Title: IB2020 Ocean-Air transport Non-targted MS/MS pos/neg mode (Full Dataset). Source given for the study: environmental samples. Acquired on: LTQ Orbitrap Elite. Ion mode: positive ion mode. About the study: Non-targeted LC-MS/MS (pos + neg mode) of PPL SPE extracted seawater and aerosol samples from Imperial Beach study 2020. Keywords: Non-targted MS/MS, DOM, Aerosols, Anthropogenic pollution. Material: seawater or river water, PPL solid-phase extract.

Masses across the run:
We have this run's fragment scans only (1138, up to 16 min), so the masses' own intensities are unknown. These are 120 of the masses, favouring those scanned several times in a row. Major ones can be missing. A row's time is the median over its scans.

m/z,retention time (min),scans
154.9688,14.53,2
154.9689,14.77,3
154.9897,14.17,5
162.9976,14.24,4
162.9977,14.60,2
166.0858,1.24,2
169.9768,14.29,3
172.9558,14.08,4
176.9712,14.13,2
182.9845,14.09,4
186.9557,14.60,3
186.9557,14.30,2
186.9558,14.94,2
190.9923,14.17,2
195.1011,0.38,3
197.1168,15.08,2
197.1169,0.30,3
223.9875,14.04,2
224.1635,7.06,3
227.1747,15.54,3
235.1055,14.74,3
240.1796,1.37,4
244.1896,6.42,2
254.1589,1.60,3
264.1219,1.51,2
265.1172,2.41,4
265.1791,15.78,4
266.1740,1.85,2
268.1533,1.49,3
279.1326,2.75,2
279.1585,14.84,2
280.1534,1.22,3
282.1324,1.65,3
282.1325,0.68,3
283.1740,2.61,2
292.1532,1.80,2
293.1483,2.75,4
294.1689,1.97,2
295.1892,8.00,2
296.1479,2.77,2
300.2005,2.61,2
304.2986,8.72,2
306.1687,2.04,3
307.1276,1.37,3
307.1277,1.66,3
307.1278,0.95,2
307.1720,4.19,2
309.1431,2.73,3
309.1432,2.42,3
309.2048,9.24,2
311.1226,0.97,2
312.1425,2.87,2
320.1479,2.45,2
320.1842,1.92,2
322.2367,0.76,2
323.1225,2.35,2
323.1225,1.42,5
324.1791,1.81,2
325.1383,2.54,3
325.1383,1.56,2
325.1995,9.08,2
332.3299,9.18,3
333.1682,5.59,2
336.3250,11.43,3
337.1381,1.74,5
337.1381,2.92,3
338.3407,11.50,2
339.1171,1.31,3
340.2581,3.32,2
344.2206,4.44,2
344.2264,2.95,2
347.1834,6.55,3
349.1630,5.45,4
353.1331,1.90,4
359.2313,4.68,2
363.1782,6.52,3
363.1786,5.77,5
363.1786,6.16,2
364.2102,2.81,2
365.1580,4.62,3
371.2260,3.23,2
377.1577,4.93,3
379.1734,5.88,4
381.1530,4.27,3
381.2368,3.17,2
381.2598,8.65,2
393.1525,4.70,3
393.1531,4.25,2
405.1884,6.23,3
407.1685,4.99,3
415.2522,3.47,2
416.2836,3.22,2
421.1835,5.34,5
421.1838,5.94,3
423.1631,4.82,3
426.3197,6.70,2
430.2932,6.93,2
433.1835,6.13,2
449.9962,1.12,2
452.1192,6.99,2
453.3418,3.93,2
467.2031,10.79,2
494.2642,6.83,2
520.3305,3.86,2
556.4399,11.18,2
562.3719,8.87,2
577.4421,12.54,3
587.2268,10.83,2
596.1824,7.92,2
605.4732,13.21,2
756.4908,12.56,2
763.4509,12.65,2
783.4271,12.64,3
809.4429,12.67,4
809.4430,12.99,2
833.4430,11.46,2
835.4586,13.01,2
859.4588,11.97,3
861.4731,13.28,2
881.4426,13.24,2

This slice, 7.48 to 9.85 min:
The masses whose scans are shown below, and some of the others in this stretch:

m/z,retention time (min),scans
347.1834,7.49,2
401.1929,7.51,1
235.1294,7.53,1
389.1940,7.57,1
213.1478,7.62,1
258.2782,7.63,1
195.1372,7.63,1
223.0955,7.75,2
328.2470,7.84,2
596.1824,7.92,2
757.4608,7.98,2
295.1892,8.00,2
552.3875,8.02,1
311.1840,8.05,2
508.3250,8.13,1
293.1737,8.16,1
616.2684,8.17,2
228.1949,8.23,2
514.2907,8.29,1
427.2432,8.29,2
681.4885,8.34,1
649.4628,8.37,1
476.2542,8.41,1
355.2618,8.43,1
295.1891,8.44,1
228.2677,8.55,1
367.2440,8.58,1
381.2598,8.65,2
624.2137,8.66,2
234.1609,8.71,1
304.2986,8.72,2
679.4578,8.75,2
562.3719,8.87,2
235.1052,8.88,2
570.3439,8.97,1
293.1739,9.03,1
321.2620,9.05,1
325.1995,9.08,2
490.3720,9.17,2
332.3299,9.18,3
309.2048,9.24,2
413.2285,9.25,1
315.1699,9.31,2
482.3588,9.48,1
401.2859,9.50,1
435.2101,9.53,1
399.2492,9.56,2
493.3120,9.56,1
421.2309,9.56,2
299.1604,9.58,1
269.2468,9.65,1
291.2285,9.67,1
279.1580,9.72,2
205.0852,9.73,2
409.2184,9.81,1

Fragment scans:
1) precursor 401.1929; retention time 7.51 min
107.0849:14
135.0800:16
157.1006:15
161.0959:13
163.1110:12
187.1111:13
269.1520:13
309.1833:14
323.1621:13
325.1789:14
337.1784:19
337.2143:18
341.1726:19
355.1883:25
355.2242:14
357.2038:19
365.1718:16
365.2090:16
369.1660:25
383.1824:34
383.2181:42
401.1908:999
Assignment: Reads as metal adduct ion.

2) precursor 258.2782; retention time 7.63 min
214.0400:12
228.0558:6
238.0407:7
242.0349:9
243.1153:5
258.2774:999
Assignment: Ion formula C16H36NO+; adduct and structure open. This scan alone may not settle the call.

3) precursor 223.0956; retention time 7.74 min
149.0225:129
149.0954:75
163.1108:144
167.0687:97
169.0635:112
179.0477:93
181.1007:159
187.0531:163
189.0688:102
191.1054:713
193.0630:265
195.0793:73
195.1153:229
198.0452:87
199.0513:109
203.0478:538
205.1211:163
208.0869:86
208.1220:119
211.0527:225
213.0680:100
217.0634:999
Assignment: Ion formula C12H15O4+; adduct and structure open. This scan alone may not settle the call.

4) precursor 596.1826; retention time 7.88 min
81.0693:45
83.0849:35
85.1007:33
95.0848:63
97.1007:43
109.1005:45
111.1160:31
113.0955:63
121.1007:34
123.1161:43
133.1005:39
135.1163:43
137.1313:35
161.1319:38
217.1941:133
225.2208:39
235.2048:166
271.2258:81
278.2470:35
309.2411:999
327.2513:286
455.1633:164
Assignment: Neutral losses: C2H8NO4P to 455.1633. Low-mass fragments fit 113.0955 C7H13O+, 95.0848 C7H11+.

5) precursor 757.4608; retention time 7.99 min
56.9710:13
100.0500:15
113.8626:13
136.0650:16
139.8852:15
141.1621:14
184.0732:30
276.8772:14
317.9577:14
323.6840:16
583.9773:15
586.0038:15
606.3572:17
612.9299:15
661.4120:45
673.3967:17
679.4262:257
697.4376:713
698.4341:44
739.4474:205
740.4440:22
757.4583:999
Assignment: Likely formula C42H64N2O10 ([M+H]+, ion C42H65N2O10+).
Candidates for C42H64N2O10 [M+H]+, with the chance of each:
  0.05 CNCCNCC1(O)C2OC(=O)C=C2C2C(CC3(O)C2(C)CCC2C3(O)CC3CC(C(C)C4CCCC4)CCC4C(O)CCC2(C=O)C34OC(C)=O)C1O (in silico)
  0.03 CNCCNCC1(O)C2OC(=O)C=C2C2C(CC3(OC(C)=O)C2(C)CCC2C3(O)CC3CC(C(C)C4CCCC4)CCC4C(O)CCC2(C=O)C34O)C1O (in silico)
  0.03 CNCCNCC1(O)C2OC(=O)C=C2C2C(CC3(O)C2(C)CCC2C3(O)CC3CC(C(C)C4CCCC4)CCC4C(OC(C)=O)CCC2(C=O)C34O)C1O (in silico)
  0.89 not listed
Peak formulas, by exact mass:
  m/z 679.4262 C40H59N2O7+
  m/z 697.4376 C40H61N2O8+
  m/z 739.4474 C42H63N2O9+
  m/z 757.4583 C42H65N2O10+ (precursor)

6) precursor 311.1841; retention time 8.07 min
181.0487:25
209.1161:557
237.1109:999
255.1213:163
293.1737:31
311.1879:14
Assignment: Likely formula C17H26O5 ([M+H]+, ion C17H27O5+).
Peak formulas, by exact mass:
  m/z 209.1161 C12H17O3+
  m/z 237.1109 C13H17O4+
  m/z 255.1213 C13H19O5+

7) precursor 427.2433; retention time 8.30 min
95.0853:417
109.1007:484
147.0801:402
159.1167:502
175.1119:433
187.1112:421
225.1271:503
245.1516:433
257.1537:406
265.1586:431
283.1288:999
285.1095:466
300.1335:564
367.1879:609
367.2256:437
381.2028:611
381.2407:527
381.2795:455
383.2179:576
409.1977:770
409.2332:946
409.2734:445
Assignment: Best ion formula, uncertain: C24H36NaO5+.
Peak formulas, by exact mass:
  m/z 95.0853 C7H11+
  m/z 109.1007 C8H13+
  m/z 147.0801 C10H11O+
  m/z 159.1167 C12H15+
  m/z 187.1112 C13H15O+
  m/z 245.1516 C16H21O2+
  m/z 283.1288 C16H20NaO3+
  m/z 367.2256 C24H31O3+
  m/z 409.2332 C24H34NaO4+

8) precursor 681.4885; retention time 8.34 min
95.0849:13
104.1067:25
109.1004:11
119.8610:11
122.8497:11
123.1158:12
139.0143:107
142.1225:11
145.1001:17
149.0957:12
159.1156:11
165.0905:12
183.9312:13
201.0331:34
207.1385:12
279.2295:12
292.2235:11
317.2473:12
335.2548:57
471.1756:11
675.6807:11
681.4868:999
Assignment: Low-mass fragments fit 159.1156 C12H15+, 149.0957 C10H13O+, 145.1001 C11H13+, 123.1158 C9H15+, 109.1004 C8H13+, 104.1067 C5H14NO+, 95.0849 C7H11+. Possible markers: 104.1067 (choline).

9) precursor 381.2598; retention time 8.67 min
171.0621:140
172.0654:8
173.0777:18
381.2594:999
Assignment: Best ion formula, uncertain: C20H38NaO5+.
Peak formulas, by exact mass:
  m/z 171.0621 C6H12NaO4+
  m/z 173.0777 C6H14NaO4+
  m/z 381.2594 C20H38NaO5+ (precursor)

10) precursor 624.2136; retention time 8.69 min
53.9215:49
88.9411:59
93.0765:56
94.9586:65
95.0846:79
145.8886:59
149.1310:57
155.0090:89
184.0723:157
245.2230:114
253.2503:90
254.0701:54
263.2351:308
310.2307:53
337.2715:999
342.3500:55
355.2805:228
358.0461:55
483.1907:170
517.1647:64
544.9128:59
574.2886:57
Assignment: Low-mass fragments fit 149.1310 C11H17+, 95.0846 C7H11+.

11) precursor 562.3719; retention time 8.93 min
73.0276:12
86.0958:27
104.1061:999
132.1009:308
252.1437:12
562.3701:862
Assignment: [M+H]+ of C32H51NO7; a weak lead is LDGCC 22:6, CCC=CCC=CCC=CCC=CCC=CCC=CCCC(=O)OCC(O)COC(OCC[N+](C)(C)C)C(=O)[O-] or something close to it. Class: Glycerolipids.
Peak formulas, by exact mass:
  m/z 104.1061 C5H14NO+
  m/z 132.1009 C6H14NO2+
  m/z 562.3701 C32H52NO7+ (precursor)

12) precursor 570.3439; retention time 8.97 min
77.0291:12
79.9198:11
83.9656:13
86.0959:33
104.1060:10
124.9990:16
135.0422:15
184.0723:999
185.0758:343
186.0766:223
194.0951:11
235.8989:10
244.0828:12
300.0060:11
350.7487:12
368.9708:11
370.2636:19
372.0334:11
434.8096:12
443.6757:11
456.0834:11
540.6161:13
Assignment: Likely the lipid LPC 22:6 (C30H50NO7P, [M+H]+). The selected precursor is its M+2 isotope peak.

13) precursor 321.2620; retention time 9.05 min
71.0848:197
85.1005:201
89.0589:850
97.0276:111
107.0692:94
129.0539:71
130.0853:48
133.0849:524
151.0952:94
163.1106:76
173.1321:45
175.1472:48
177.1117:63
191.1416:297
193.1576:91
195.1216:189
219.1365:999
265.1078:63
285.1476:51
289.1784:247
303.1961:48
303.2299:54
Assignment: Ion formula C17H37O5+; adduct and structure open.
Peak formulas, by exact mass:
  m/z 71.0848 C5H11+
  m/z 85.1005 C6H13+
  m/z 97.0276 C5H5O2+
  m/z 107.0692 C4H11O3+
  m/z 129.0539 C6H9O3+
  m/z 151.0952 C6H15O4+
  m/z 163.1106 C11H15O+
  m/z 173.1321 C13H17+
  m/z 175.1472 C13H19+
  m/z 195.1216 C8H19O5+

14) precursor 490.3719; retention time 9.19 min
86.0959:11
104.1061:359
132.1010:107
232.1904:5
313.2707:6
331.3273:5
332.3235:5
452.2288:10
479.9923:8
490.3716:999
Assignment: Likely LDGCC 16:0, CCCCCCCCCCCCCCCC(=O)OCC(O)COC(OCC[N+](C)(C)C)C(=O)[O-] or a close isomer (C26H51NO7, [M+H]+).
Peak formulas, by exact mass:
  m/z 104.1061 C5H14NO+
  m/z 132.1010 C6H14NO2+
  m/z 490.3716 C26H52NO7+ (precursor)

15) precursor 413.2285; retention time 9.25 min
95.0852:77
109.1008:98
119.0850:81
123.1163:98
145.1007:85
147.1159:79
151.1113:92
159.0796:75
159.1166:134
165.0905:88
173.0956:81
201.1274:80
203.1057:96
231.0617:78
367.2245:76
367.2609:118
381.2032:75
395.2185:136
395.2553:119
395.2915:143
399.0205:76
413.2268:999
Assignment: Best ion formula, uncertain: C23H34NaO5+.
Peak formulas, by exact mass:
  m/z 95.0852 C7H11+
  m/z 109.1008 C8H13+
  m/z 119.0850 C9H11+
  m/z 123.1163 C9H15+
  m/z 145.1007 C11H13+
  m/z 147.1159 C11H15+
  m/z 151.1113 C10H15O+
  m/z 159.0796 C11H11O+
  m/z 159.1166 C12H15+
  m/z 165.0905 C10H13O2+
  m/z 173.0956 C12H13O+
  m/z 203.1057 C13H15O2+
  m/z 231.0617 C11H12NaO4+
  m/z 413.2268 C23H34NaO5+ (precursor)

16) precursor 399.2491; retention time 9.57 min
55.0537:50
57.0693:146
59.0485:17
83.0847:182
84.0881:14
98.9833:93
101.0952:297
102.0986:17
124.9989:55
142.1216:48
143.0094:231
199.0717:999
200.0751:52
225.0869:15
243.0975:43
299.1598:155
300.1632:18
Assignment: Putatively Tri(butoxyethyl)phosphate (C18H39O7P, [M+H]+): O(CCOCCCC)P(=O)(OCCOCCCC)OCCOCCCC. Compound class: Organic acids and derivatives / Organic phosphoric acids and derivatives.
Peak formulas, by exact mass:
  m/z 57.0693 C4H9+
  m/z 59.0485 C3H7O+
  m/z 83.0847 C6H11+
  m/z 98.9833 H4O4P+
  m/z 101.0952 C6H13O+
  m/z 124.9989 C2H6O4P+
  m/z 143.0094 C2H8O5P+
  m/z 199.0717 C6H16O5P+
  m/z 225.0869 C8H18O5P+
  m/z 243.0975 C8H20O6P+
  m/z 299.1598 C12H28O6P+

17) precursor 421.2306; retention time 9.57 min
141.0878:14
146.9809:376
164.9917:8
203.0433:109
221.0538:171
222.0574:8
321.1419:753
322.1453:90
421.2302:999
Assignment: Elutes with scan 16, and together they fit one molecule, C18H39O7P, as [M+H]+ there and [M+Na]+ here. So this ion is probably C18H39NaO7P+.
Candidates for C18H39O7P [M+Na]+, with the chance of each:
  0.17 Tri(butoxyethyl)phosphate, CCCCOCCOP(=O)(OCCOCCCC)OCCOCCCC
  0.83 not listed
Peak formulas, by exact mass:
  m/z 146.9809 C2H5NaO4P+
  m/z 203.0433 C6H13NaO4P+
  m/z 221.0538 C6H15NaO5P+
  m/z 321.1419 C12H27NaO6P+
  m/z 421.2302 C18H39NaO7P+ (precursor)

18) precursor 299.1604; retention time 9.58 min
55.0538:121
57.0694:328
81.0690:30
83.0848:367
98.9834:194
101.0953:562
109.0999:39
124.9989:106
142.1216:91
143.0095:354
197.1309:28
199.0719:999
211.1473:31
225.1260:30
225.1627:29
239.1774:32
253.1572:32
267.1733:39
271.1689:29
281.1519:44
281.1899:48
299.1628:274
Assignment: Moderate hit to Bis(2-butoxyethyl) hydrogen phosphate, C(CC)COCCOP(=O)(O)OCCOCCCC; C12H27O6P as [M+H]+. The formula is firmer than the structure.
Peak formulas, by exact mass:
  m/z 55.0538 C4H7+
  m/z 57.0694 C4H9+
  m/z 83.0848 C6H11+
  m/z 98.9834 H4O4P+
  m/z 101.0953 C6H13O+
  m/z 143.0095 C2H8O5P+
  m/z 199.0719 C6H16O5P+
  m/z 299.1628 C12H28O6P+ (precursor)

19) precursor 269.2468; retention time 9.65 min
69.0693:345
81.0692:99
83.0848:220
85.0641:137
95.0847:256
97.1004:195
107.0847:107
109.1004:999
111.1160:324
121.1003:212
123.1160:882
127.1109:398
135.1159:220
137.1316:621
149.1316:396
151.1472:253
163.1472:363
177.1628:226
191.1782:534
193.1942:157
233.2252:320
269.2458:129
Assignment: Likely formula C17H32O2 ([M+H]+, ion C17H33O2+).
Candidates for C17H32O2 [M+H]+, with the chance of each:
  0.16 CC(O)CC1C(C)(O)CCC2C(C)(C)CCCC21C
  0.84 not listed
Peak formulas, by exact mass:
  m/z 69.0693 C5H9+
  m/z 81.0692 C6H9+
  m/z 83.0848 C6H11+
  m/z 85.0641 C5H9O+
  m/z 95.0847 C7H11+
  m/z 97.1004 C7H13+
  m/z 107.0847 C8H11+
  m/z 109.1004 C8H13+
  m/z 111.1160 C8H15+
  m/z 121.1003 C9H13+
  m/z 123.1160 C9H15+
  m/z 127.1109 C8H15O+
  m/z 135.1159 C10H15+
  m/z 137.1316 C10H17+
  m/z 151.1472 C11H19+
  m/z 191.1782 C14H23+
  m/z 193.1942 C14H25+
  m/z 233.2252 C17H29+
  m/z 269.2458 C17H33O2+ (precursor)

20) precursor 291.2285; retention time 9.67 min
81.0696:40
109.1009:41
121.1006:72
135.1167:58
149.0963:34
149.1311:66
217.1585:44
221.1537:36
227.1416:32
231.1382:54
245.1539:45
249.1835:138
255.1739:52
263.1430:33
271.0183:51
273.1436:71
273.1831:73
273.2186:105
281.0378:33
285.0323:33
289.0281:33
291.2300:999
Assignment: Comes out with scan 19, and the two masses fit one molecule, C17H32O2, as [M+H]+ there and [M+Na]+ here. From this scan alone: Low-mass fragments fit 149.1311 C11H17+, 109.1009 C8H13+, 81.0696 C6H9+.

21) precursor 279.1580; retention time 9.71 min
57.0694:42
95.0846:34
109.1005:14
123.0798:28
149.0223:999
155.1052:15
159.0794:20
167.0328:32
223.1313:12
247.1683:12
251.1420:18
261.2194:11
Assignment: Likely formula C16H22O4 ([M+H]+, ion C16H23O4+).
Peak formulas, by exact mass:
  m/z 57.0694 C4H9+
  m/z 149.0223 C8H5O3+

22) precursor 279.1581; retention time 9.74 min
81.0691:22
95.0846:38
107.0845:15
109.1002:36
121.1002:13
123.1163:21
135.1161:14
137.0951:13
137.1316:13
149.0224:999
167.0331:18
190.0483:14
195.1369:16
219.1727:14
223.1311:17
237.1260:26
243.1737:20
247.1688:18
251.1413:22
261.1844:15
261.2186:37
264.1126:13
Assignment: Tentative: Dibutyl phthalate (C16H22O4, [M+H]+), CCCCOC(=O)c1ccccc1C(=O)OCCCC, or a close isomer. Compound class: Benzenoids / Benzene and substituted derivatives.
Peak formulas, by exact mass:
  m/z 81.0691 C6H9+
  m/z 95.0846 C7H11+
  m/z 109.1002 C8H13+
  m/z 121.1002 C9H13+
  m/z 123.1163 C9H15+
  m/z 135.1161 C10H15+
  m/z 137.0951 C9H13O+
  m/z 137.1316 C10H17+
  m/z 149.0224 C8H5O3+

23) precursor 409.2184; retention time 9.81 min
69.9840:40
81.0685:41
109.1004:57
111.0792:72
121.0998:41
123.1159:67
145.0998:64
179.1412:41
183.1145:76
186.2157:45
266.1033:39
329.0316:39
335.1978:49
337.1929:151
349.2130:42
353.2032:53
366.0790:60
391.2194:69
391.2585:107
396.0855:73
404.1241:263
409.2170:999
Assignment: Low-mass fragments fit 145.0998 C11H13+, 123.1159 C9H15+, 121.0998 C9H13+, 109.1004 C8H13+.

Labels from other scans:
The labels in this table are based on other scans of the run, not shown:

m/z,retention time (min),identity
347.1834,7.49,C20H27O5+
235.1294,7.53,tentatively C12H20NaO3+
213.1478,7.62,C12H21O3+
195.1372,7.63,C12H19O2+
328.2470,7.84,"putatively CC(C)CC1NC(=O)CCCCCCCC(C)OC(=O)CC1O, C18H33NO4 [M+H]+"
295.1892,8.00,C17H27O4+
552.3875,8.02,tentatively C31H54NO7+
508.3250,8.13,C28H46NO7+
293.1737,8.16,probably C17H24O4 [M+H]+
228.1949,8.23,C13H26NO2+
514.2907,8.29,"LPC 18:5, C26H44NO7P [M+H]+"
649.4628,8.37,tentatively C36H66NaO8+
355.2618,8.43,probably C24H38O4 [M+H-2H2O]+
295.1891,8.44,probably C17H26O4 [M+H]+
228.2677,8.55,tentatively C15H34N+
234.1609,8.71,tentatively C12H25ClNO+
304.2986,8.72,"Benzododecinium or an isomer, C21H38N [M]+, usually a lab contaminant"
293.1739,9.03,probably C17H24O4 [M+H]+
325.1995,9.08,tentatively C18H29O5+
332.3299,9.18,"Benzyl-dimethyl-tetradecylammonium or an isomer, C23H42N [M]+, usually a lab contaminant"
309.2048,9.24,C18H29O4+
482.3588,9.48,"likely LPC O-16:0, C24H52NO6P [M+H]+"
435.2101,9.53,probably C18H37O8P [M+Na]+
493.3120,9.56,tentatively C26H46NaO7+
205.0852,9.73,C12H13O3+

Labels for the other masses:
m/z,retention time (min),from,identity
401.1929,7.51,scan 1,probably a metal adduct ion
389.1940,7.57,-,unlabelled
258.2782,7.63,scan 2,probably C16H36NO+
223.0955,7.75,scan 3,probably C12H15O4+
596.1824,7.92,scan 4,unlabelled
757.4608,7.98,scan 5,probably C42H64N2O10 [M+H]+
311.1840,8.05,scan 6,probably C17H26O5 [M+H]+
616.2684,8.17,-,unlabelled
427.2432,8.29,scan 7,tentatively C24H36NaO5+
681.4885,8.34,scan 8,unlabelled
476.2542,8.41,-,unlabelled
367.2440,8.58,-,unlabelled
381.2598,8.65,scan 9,tentatively C20H38NaO5+
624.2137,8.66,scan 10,unlabelled
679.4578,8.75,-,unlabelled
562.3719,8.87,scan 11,"tentatively LDGCC 22:6 or an isomer, C32H51NO7 [M+H]+"
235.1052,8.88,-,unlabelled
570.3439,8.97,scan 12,perhaps an isotope peak of C30H51NO7P+
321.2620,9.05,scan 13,C17H37O5+
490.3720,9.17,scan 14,"likely LDGCC 16:0 or an isomer, C26H51NO7 [M+H]+"
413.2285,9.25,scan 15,tentatively C23H34NaO5+
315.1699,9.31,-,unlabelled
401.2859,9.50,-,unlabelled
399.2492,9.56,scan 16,"putatively Tri(butoxyethyl)phosphate, C18H39O7P [M+H]+, usually a lab contaminant"
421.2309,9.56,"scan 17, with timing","probably [M+Na]+ of the molecule that gives 399.2492 (putatively Tri(butoxyethyl)phosphate), usually a lab contaminant"
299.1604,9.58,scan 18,"tentatively Bis(2-butoxyethyl) hydrogen phosphate or an isomer, C12H27O6P [M+H]+, usually a lab contaminant"
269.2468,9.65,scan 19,probably C17H32O2 [M+H]+
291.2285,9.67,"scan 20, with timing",probably [M+Na]+ of the molecule that gives 269.2468 (C17H32O2)
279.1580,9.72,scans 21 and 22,"tentatively Dibutyl phthalate or an isomer, C16H22O4 [M+H]+, usually a lab contaminant"
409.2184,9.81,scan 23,unlabelled

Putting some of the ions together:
- At 9.56 min, 2 masses probably come from one molecule, putatively Tri(butoxyethyl)phosphate (C18H39O7P), usually a lab contaminant: 399.2492 [M+H]+ and 421.2309 [M+Na]+.
- At 9.65 min, 2 masses probably come from one molecule, C17H32O2: 269.2468 [M+H]+ and 291.2285 [M+Na]+.